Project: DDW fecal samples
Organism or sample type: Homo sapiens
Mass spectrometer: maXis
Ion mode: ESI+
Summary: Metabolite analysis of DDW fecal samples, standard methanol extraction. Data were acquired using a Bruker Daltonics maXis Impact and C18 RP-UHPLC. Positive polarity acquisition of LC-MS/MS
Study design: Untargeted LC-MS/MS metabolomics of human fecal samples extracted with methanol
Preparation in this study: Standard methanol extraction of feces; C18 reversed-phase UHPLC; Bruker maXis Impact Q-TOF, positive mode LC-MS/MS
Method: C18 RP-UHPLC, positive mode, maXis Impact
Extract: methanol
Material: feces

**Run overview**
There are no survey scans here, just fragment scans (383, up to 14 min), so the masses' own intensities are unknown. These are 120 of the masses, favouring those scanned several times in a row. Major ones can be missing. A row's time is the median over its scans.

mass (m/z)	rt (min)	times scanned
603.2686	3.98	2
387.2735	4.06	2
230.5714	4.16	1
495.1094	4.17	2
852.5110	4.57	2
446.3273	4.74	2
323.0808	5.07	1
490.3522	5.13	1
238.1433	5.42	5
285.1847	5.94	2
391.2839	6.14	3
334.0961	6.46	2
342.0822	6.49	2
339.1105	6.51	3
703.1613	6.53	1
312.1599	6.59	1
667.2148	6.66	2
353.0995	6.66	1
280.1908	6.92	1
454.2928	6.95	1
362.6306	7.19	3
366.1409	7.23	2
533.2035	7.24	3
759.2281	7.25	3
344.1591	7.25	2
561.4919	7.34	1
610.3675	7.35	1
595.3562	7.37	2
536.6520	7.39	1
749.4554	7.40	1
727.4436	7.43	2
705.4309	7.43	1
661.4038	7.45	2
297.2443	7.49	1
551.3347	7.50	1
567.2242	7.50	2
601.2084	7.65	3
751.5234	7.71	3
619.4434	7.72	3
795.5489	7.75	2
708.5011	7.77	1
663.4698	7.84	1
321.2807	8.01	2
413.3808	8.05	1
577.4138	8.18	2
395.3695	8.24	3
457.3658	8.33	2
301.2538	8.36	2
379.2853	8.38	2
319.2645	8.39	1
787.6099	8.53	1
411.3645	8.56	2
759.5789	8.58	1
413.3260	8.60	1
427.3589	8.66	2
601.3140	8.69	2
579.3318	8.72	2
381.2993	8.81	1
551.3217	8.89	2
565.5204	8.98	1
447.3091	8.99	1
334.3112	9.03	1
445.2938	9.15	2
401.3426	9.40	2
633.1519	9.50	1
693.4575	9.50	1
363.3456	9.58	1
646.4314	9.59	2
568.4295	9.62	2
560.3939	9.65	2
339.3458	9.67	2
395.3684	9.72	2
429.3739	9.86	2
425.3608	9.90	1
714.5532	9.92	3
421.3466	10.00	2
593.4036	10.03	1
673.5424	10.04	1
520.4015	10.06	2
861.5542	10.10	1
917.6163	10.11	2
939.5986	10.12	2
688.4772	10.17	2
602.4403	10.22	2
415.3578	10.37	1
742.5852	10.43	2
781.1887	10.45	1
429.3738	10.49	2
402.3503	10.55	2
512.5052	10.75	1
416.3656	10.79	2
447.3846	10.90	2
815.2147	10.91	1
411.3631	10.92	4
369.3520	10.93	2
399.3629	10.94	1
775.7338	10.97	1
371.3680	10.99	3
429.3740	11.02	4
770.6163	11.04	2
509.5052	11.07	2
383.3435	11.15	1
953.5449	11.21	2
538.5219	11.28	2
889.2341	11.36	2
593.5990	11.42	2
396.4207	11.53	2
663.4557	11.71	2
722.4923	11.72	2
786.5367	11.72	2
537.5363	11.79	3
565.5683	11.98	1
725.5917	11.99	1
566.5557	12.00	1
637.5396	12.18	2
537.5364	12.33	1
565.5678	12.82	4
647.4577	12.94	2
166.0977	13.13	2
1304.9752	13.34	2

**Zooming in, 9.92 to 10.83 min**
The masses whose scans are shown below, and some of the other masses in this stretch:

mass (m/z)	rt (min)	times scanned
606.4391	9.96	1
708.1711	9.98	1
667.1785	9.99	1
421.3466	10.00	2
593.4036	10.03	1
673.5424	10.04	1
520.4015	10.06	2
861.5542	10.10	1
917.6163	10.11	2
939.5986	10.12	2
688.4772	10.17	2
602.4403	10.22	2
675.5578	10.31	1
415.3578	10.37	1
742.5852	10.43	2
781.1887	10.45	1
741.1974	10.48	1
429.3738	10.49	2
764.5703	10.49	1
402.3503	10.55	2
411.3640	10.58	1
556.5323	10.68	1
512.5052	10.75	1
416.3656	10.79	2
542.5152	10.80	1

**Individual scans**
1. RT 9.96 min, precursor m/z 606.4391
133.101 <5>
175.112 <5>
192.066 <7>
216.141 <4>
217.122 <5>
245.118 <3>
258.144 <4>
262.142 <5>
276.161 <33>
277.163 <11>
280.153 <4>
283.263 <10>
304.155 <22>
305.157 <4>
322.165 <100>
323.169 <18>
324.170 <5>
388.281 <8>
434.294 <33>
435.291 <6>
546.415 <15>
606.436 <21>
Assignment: Mass differences fit C2H4O2 to 546.415. Formula candidates: C35H60NO7+ 0.29.

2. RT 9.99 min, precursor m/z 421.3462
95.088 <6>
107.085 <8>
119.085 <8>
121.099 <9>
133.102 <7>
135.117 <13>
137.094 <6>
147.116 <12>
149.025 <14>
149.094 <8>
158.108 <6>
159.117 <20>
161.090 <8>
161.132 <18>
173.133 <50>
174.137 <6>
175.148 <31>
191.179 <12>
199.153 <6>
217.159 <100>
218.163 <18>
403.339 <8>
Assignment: The ion is C30H45O+. (p = 0.98).
Peak formulas, by exact mass: 107.085 C8H11+; 119.085 C9H11+; 133.102 C10H13+; 135.117 C10H15+; 137.094 C9H13O+; 147.116 C11H15+; 149.094 C10H13O+; 159.117 C12H15+; 161.132 C12H17+; 173.133 C13H17+; 175.148 C13H19+; 191.179 C14H23+; 217.159 C15H21O+; 403.339 C30H43+ (loss of H2O)

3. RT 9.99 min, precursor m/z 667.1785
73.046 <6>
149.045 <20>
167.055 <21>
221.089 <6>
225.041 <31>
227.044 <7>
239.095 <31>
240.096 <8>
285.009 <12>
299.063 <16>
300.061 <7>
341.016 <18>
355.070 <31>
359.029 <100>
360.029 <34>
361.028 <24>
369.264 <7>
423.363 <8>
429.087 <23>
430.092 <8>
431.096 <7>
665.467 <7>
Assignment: Likely siloxane background ion. (p = 0.95)

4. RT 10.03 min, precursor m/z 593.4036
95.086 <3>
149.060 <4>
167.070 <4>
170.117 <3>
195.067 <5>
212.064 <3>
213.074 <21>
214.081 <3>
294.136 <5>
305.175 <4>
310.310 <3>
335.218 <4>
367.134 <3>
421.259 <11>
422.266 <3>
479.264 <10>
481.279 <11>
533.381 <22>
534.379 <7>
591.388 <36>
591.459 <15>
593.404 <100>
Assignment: The ion is C32H58NaO8+. (p = 0.93). Likely class: Carboxylic acids and derivatives.
Peak formulas, by exact mass: 95.086 C7H11+; 149.060 C9H9O2+; 195.067 C10H11O4+; 367.134 C16H24NaO8+; 421.259 C22H38NaO6+; 479.264 C24H40NaO8+; 481.279 C24H42NaO8+; 533.381 C30H54NaO6+ (loss of C2H4O2); 593.404 C32H58NaO8+ precursor

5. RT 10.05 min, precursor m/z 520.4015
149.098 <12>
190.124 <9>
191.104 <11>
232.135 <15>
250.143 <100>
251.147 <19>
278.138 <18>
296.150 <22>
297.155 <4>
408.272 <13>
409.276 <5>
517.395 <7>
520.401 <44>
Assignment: Formula candidates: C31H54NO5+ 0.62. Under C31H54NO5+: assigned ions: 408.272 C23H38NO5+, 296.150 C15H22NO5+, 278.138 C15H20NO4+, 250.143 C14H20NO3+, 232.135 C14H18NO2+, 191.104 C12H15O2+, 190.124 C12H16NO+, 149.098 C10H13O+.

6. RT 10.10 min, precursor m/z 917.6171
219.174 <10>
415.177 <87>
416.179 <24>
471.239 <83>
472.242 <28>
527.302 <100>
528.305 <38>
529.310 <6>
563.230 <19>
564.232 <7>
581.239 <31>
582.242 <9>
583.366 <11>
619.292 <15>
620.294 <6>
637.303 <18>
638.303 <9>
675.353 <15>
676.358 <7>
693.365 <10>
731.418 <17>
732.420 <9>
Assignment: Tentatively CC(C)(C)c1cc(CCC(=O)OCC(CO)(COC(=O)CCc2cc(C(C)(C)C)c(O)c(C(C)(C)C)c2)COC(=O)CCc2cc(C(C)(C)C)c(O)c(C(C)(C)C)c2)cc(C(C)(C)C)c1O (C56H84O10, [M+H]+). A better scan would help confirm this. (p = 0.68).
Peak formulas, by exact mass: 219.174 C15H23O+; 415.177 C23H27O7+; 471.239 C27H35O7+; 527.302 C31H43O7+; 563.230 C32H35O9+; 581.239 C32H37O10+; 583.366 C35H51O7+; 619.292 C36H43O9+; 637.303 C36H45O10+; 675.353 C40H51O9+; 693.365 C40H53O10+; 731.418 C44H59O9+
Possible structures for C56H84O10 [M+H]+ (probability): CC(C)(C)c1cc(CCC(=O)OCC(CO)(COC(=O)CCc2cc(C(C)(C)C)c(O)c(C(C)(C)C)c2)COC(=O)CCc2cc(C(C)(C)C)c(O)c(C(C)(C)C)c2)cc(C(C)(C)C)c1O: 0.68; none of these: 0.32

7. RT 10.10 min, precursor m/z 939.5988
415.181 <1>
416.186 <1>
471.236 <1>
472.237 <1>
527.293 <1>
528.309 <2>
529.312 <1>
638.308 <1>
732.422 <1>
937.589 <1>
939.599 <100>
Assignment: Comes out with scan 6, and the two masses fit one molecule, C56H84O10, as [M+H]+ there and [M+Na]+ here. Tentatively CC(C)(C)c1cc(CCC(=O)OCC(CO)(COC(=O)CCc2cc(C(C)(C)C)c(O)c(C(C)(C)C)c2)COC(=O)CCc2cc(C(C)(C)C)c(O)c(C(C)(C)C)c2)cc(C(C)(C)C)c1O (C56H84O10, [M+Na]+). This ion alone may not settle the call. (p = 0.60).
Peak formulas, by exact mass: 527.293 C29H44NaO7+; 939.599 C56H84NaO10+ precursor

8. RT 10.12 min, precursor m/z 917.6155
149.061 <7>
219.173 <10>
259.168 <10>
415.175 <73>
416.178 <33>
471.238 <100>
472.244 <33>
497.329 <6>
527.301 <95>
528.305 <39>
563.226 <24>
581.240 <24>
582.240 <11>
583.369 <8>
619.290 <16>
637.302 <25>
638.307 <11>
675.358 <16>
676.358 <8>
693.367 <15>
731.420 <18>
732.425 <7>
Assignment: Tentatively CC(C)(C)c1cc(CCC(=O)OCC(CO)(COC(=O)CCc2cc(C(C)(C)C)c(O)c(C(C)(C)C)c2)COC(=O)CCc2cc(C(C)(C)C)c(O)c(C(C)(C)C)c2)cc(C(C)(C)C)c1O (C56H84O10, [M+H]+). A better scan would help confirm this. (p = 0.60).
Peak formulas, by exact mass: 149.061 C9H9O2+; 219.173 C15H23O+; 259.168 C17H23O2+; 415.175 C23H27O7+; 471.238 C27H35O7+; 527.301 C31H43O7+; 563.226 C32H35O9+; 581.240 C32H37O10+; 583.369 C35H51O7+; 619.290 C36H43O9+; 637.302 C36H45O10+; 675.358 C40H51O9+; 693.367 C40H53O10+; 731.420 C44H59O9+
Possible structures for C56H84O10 [M+H]+ (probability): CC(C)(C)c1cc(CCC(=O)OCC(CO)(COC(=O)CCc2cc(C(C)(C)C)c(O)c(C(C)(C)C)c2)COC(=O)CCc2cc(C(C)(C)C)c(O)c(C(C)(C)C)c2)cc(C(C)(C)C)c1O: 0.60; none of these: 0.40

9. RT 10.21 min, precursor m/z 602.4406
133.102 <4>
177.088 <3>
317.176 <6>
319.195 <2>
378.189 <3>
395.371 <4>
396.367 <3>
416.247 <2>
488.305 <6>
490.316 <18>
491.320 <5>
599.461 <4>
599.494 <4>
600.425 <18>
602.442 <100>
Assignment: Formula candidates: C36H60NO6+ 0.27.

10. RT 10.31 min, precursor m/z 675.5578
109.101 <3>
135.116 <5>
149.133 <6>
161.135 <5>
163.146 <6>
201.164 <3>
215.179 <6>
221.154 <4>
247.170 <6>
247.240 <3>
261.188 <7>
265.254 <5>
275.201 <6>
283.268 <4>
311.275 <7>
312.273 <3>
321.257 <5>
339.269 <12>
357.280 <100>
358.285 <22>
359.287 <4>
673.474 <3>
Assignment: Ion C42H75O6+, likely [M+H]+ of C42H74O6; structure open. (p = 0.88). Likely class: Steroids and steroid derivatives.
Peak formulas, by exact mass: 135.116 C10H15+; 149.133 C11H17+; 215.179 C16H23+; 247.170 C16H23O2+; 261.188 C17H25O2+; 265.254 C18H33O+; 275.201 C18H27O2+; 311.275 C23H35+; 321.257 C24H33+; 339.269 C24H35O+; 357.280 C24H37O2+
Possible structures for C42H74O6 [M+H]+ (probability): CCCCCCC(O)CCCCCCCCCCC(=O)OC1CCC2(C)C(CCC3C2CC(O)C2(C)C(C(C)CCC(=O)O)CCC32)C1 (in silico): 0.08; CCCCCCC(O)CCCCCCCCCCC(=O)OC1CCC2(C)C(C1)CC(O)C1C2CCC2(C)C(C(C)CCC(=O)O)CCC12 (in silico): 0.06; none of these: 0.86

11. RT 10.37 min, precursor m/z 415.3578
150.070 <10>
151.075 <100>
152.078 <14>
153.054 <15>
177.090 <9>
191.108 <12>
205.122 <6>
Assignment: Ion formula probably C28H47O2+. (p = 0.87).
Peak formulas, by exact mass: 151.075 C9H11O2+; 177.090 C11H13O2+; 191.108 C12H15O2+; 205.122 C13H17O2+
Possible structures for C28H46O2 [M+H]+ (probability): CC(C)=CCCC(C)CCCC(C)CCCC1(C)CCc2cc(O)c(C)c(C)c2O1: 0.15; CC(C)=CCCC(C)CCCC(C)CCCC1(C)CCc2c(C)c(O)cc(C)c2O1: 0.13; none of these: 0.72

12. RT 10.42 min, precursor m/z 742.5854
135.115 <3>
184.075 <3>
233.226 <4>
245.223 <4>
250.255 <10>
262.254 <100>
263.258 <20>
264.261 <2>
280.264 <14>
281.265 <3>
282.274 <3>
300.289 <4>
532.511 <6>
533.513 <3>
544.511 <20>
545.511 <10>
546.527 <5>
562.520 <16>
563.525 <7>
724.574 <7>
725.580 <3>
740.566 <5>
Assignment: Ion C42H80NO9+, likely [M+H]+ of C42H79NO9; structure open. (p = 1.00). Likely class: Sphingolipids.
Peak formulas, by exact mass: 233.226 C17H29+; 250.255 C17H32N+; 262.254 C18H32N+; 280.264 C18H34NO+; 300.289 C18H38NO2+; 532.511 C35H66NO2+; 544.511 C36H66NO2+; 546.527 C36H68NO2+; 562.520 C36H68NO3+; 724.574 C42H78NO8+ (loss of H2O)

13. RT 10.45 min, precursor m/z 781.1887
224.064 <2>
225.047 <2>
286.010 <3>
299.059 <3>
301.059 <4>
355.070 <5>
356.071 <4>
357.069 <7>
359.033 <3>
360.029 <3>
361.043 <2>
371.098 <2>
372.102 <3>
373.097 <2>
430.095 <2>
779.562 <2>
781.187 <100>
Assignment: Likely siloxane background ion. A better scan would help confirm this. (p = 0.91)

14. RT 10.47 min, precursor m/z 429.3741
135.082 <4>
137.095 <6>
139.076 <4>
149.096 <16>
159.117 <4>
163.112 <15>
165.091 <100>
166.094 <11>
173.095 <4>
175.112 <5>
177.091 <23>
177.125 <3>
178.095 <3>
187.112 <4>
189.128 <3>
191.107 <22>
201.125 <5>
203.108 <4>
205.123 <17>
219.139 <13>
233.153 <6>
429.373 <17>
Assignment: The ion is C29H49O2+. (p = 0.99). Likely class: Prenol lipids.
Peak formulas, by exact mass: 135.082 C9H11O+; 137.095 C9H13O+; 149.096 C10H13O+; 163.112 C11H15O+; 165.091 C10H13O2+; 175.112 C12H15O+; 177.091 C11H13O2+; 191.107 C12H15O2+; 201.125 C14H17O+; 205.123 C13H17O2+; 219.139 C14H19O2+; 233.153 C15H21O2+; 429.373 C29H49O2+ precursor
Possible structures (probability): Cc1c(C)c2c(c(C)c1O)C=CC(C)(CCCC(C)CCCC(C)CCCC(C)C)O2 as [M+H]+: 0.12; Tocopherylquinone, CC1=C(C)C(=O)C(CCC(C)(O)CCCC(C)CCCC(C)CCCC(C)C)=C(C)C1=O as [M+H-H2O]+: 0.09; Cc1c(C)c2c(c(C)c1O)CCC(C)(CCCC(C)CCCC(C)CCCC(C)(C)O)O2 as [M+H-H2O]+: 0.04; 13-hydroxy-alpha-tocopherol, Cc1c(C)c2c(c(C)c1O)CCC(C)(CCCC(C)CCCC(C)CCCC(C)CO)O2 as [M+H-H2O]+: 0.03; none of these: 0.72

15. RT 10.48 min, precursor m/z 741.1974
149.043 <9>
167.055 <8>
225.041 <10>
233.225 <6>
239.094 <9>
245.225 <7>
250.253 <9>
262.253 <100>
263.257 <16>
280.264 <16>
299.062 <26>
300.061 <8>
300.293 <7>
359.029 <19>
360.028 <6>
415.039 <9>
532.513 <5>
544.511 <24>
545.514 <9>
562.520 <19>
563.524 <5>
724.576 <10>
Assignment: Likely siloxane background ion. (p = 0.95)

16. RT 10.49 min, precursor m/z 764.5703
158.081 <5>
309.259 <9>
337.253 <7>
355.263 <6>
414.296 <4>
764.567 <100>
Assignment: Elutes with scan 12, and the two masses fit one molecule, C42H79NO9, as [M+H]+ there and [M+Na]+ here. Probably HexCer 36:2;O3, C42H79NO9, as [M+Na]+. This ion alone may not settle the call. (p = 0.85).
Peak formulas, by exact mass: 158.081 C7H12NO3+; 309.259 C23H33+; 764.567 C42H79NNaO9+ precursor

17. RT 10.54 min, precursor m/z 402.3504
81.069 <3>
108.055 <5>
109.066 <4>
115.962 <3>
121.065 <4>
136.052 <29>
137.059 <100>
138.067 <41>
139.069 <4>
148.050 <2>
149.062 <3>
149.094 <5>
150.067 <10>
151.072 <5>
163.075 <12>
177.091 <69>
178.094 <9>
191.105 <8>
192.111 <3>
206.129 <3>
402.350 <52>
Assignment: Formula candidates: C25H44N3O+ 0.09.

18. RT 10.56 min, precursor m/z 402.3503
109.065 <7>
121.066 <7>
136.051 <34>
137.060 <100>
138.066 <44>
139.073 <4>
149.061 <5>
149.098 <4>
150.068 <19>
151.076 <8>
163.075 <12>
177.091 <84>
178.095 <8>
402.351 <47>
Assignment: Formula candidates: C25H44N3O+ 0.44; C23H49NO2P+ 0.09.

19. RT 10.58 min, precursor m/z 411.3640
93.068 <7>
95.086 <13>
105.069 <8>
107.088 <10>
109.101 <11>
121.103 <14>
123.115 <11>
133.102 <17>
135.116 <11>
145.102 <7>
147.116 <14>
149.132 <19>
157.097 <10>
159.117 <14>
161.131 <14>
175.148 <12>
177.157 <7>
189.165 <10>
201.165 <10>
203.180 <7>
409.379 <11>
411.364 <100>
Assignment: The ion is C29H47O+. (p = 0.98). Likely class: Steroids and steroid derivatives.
Peak formulas, by exact mass: 93.068 C7H9+; 95.086 C7H11+; 105.069 C8H9+; 109.101 C8H13+; 123.115 C9H15+; 133.102 C10H13+; 135.116 C10H15+; 145.102 C11H13+; 147.116 C11H15+; 149.132 C11H17+; 159.117 C12H15+; 161.131 C12H17+; 175.148 C13H19+; 189.165 C14H21+; 201.165 C15H21+; 203.180 C15H23+; 411.364 C29H47O+ precursor
Possible structures for C29H46O [M+H]+ (probability): C=CC(CCC(C)C1CCC2C3CC=C4CC(O)CCC4(C)C3CCC12C)=C(C)C: 0.16; CC(=CCC(C)C1CC1C)C1CCC2C3CC=C4CC(O)CCC4(C)C3CCC12C: 0.04; none of these: 0.80

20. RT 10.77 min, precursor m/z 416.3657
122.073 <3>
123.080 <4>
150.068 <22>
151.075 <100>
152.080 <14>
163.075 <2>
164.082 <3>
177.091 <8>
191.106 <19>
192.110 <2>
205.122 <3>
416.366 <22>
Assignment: Formula candidates: C26H46N3O+ 0.13.

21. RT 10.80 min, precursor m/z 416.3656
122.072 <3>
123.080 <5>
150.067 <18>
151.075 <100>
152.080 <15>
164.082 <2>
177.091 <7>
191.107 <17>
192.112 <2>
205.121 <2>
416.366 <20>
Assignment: Formula candidates: C26H46N3O+ 0.60; C24H51NO2P+ 0.36. If right, neutral C26H45N3O, [M+H]+. Under C26H46N3O+: peaks explained: 150.067 C7H8N3O+, 123.080 C8H11O+.

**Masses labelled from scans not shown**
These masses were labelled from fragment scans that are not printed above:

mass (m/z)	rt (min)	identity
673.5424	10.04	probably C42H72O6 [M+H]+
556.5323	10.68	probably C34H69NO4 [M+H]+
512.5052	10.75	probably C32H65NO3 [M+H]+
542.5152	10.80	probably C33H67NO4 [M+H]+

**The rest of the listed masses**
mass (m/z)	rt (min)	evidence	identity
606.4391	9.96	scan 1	unlabelled
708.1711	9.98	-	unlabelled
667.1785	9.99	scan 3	probably a siloxane background ion
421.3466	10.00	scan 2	C30H45O+
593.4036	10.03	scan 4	C32H58NaO8+
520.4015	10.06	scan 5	unlabelled
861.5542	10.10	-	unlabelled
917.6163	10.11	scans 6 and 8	tentatively CC(C)(C)c1cc(CCC(=O)OCC(CO)(COC(=O)CCc2cc(C(C)(C)C)c(O)c(C(C)(C)C)c2)COC(=O)CCc2cc(C(C)(C)C)c(O)c(C(C)(C)C)c2)cc(C(C)(C)C)c1O, C56H84O10 [M+H]+, usually a lab contaminant
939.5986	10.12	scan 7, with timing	probably [M+Na]+ of the molecule that gives 917.6163 (C56H84O10), usually a lab contaminant
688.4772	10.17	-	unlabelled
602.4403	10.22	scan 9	unlabelled
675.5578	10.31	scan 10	probably C42H74O6 [M+H]+
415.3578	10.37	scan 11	tentatively C28H47O2+
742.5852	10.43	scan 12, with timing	probably [M+H]+ of the molecule that gives 764.5703 (likely HexCer 36:2;O3)
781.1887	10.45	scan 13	probably a siloxane background ion
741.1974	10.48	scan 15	probably a siloxane background ion
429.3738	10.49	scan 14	C29H49O2+
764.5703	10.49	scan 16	likely HexCer 36:2;O3, C42H79NO9 [M+Na]+
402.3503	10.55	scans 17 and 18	unlabelled
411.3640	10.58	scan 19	C29H47O+
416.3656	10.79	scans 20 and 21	unlabelled

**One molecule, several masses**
- At 10.11 min, 2 masses probably come from one molecule, tentatively CC(C)(C)c1cc(CCC(=O)OCC(CO)(COC(=O)CCc2cc(C(C)(C)C)c(O)c(C(C)(C)C)c2)COC(=O)CCc2cc(C(C)(C)C)c(O)c(C(C)(C)C)c2)cc(C(C)(C)C)c1O (C56H84O10), usually a lab contaminant: 917.6163 [M+H]+ and 939.5986 [M+Na]+.
- At 10.49 min, 2 masses probably come from one molecule, likely HexCer 36:2;O3 (C42H79NO9): 764.5703 [M+Na]+ and 742.5852 [M+H]+.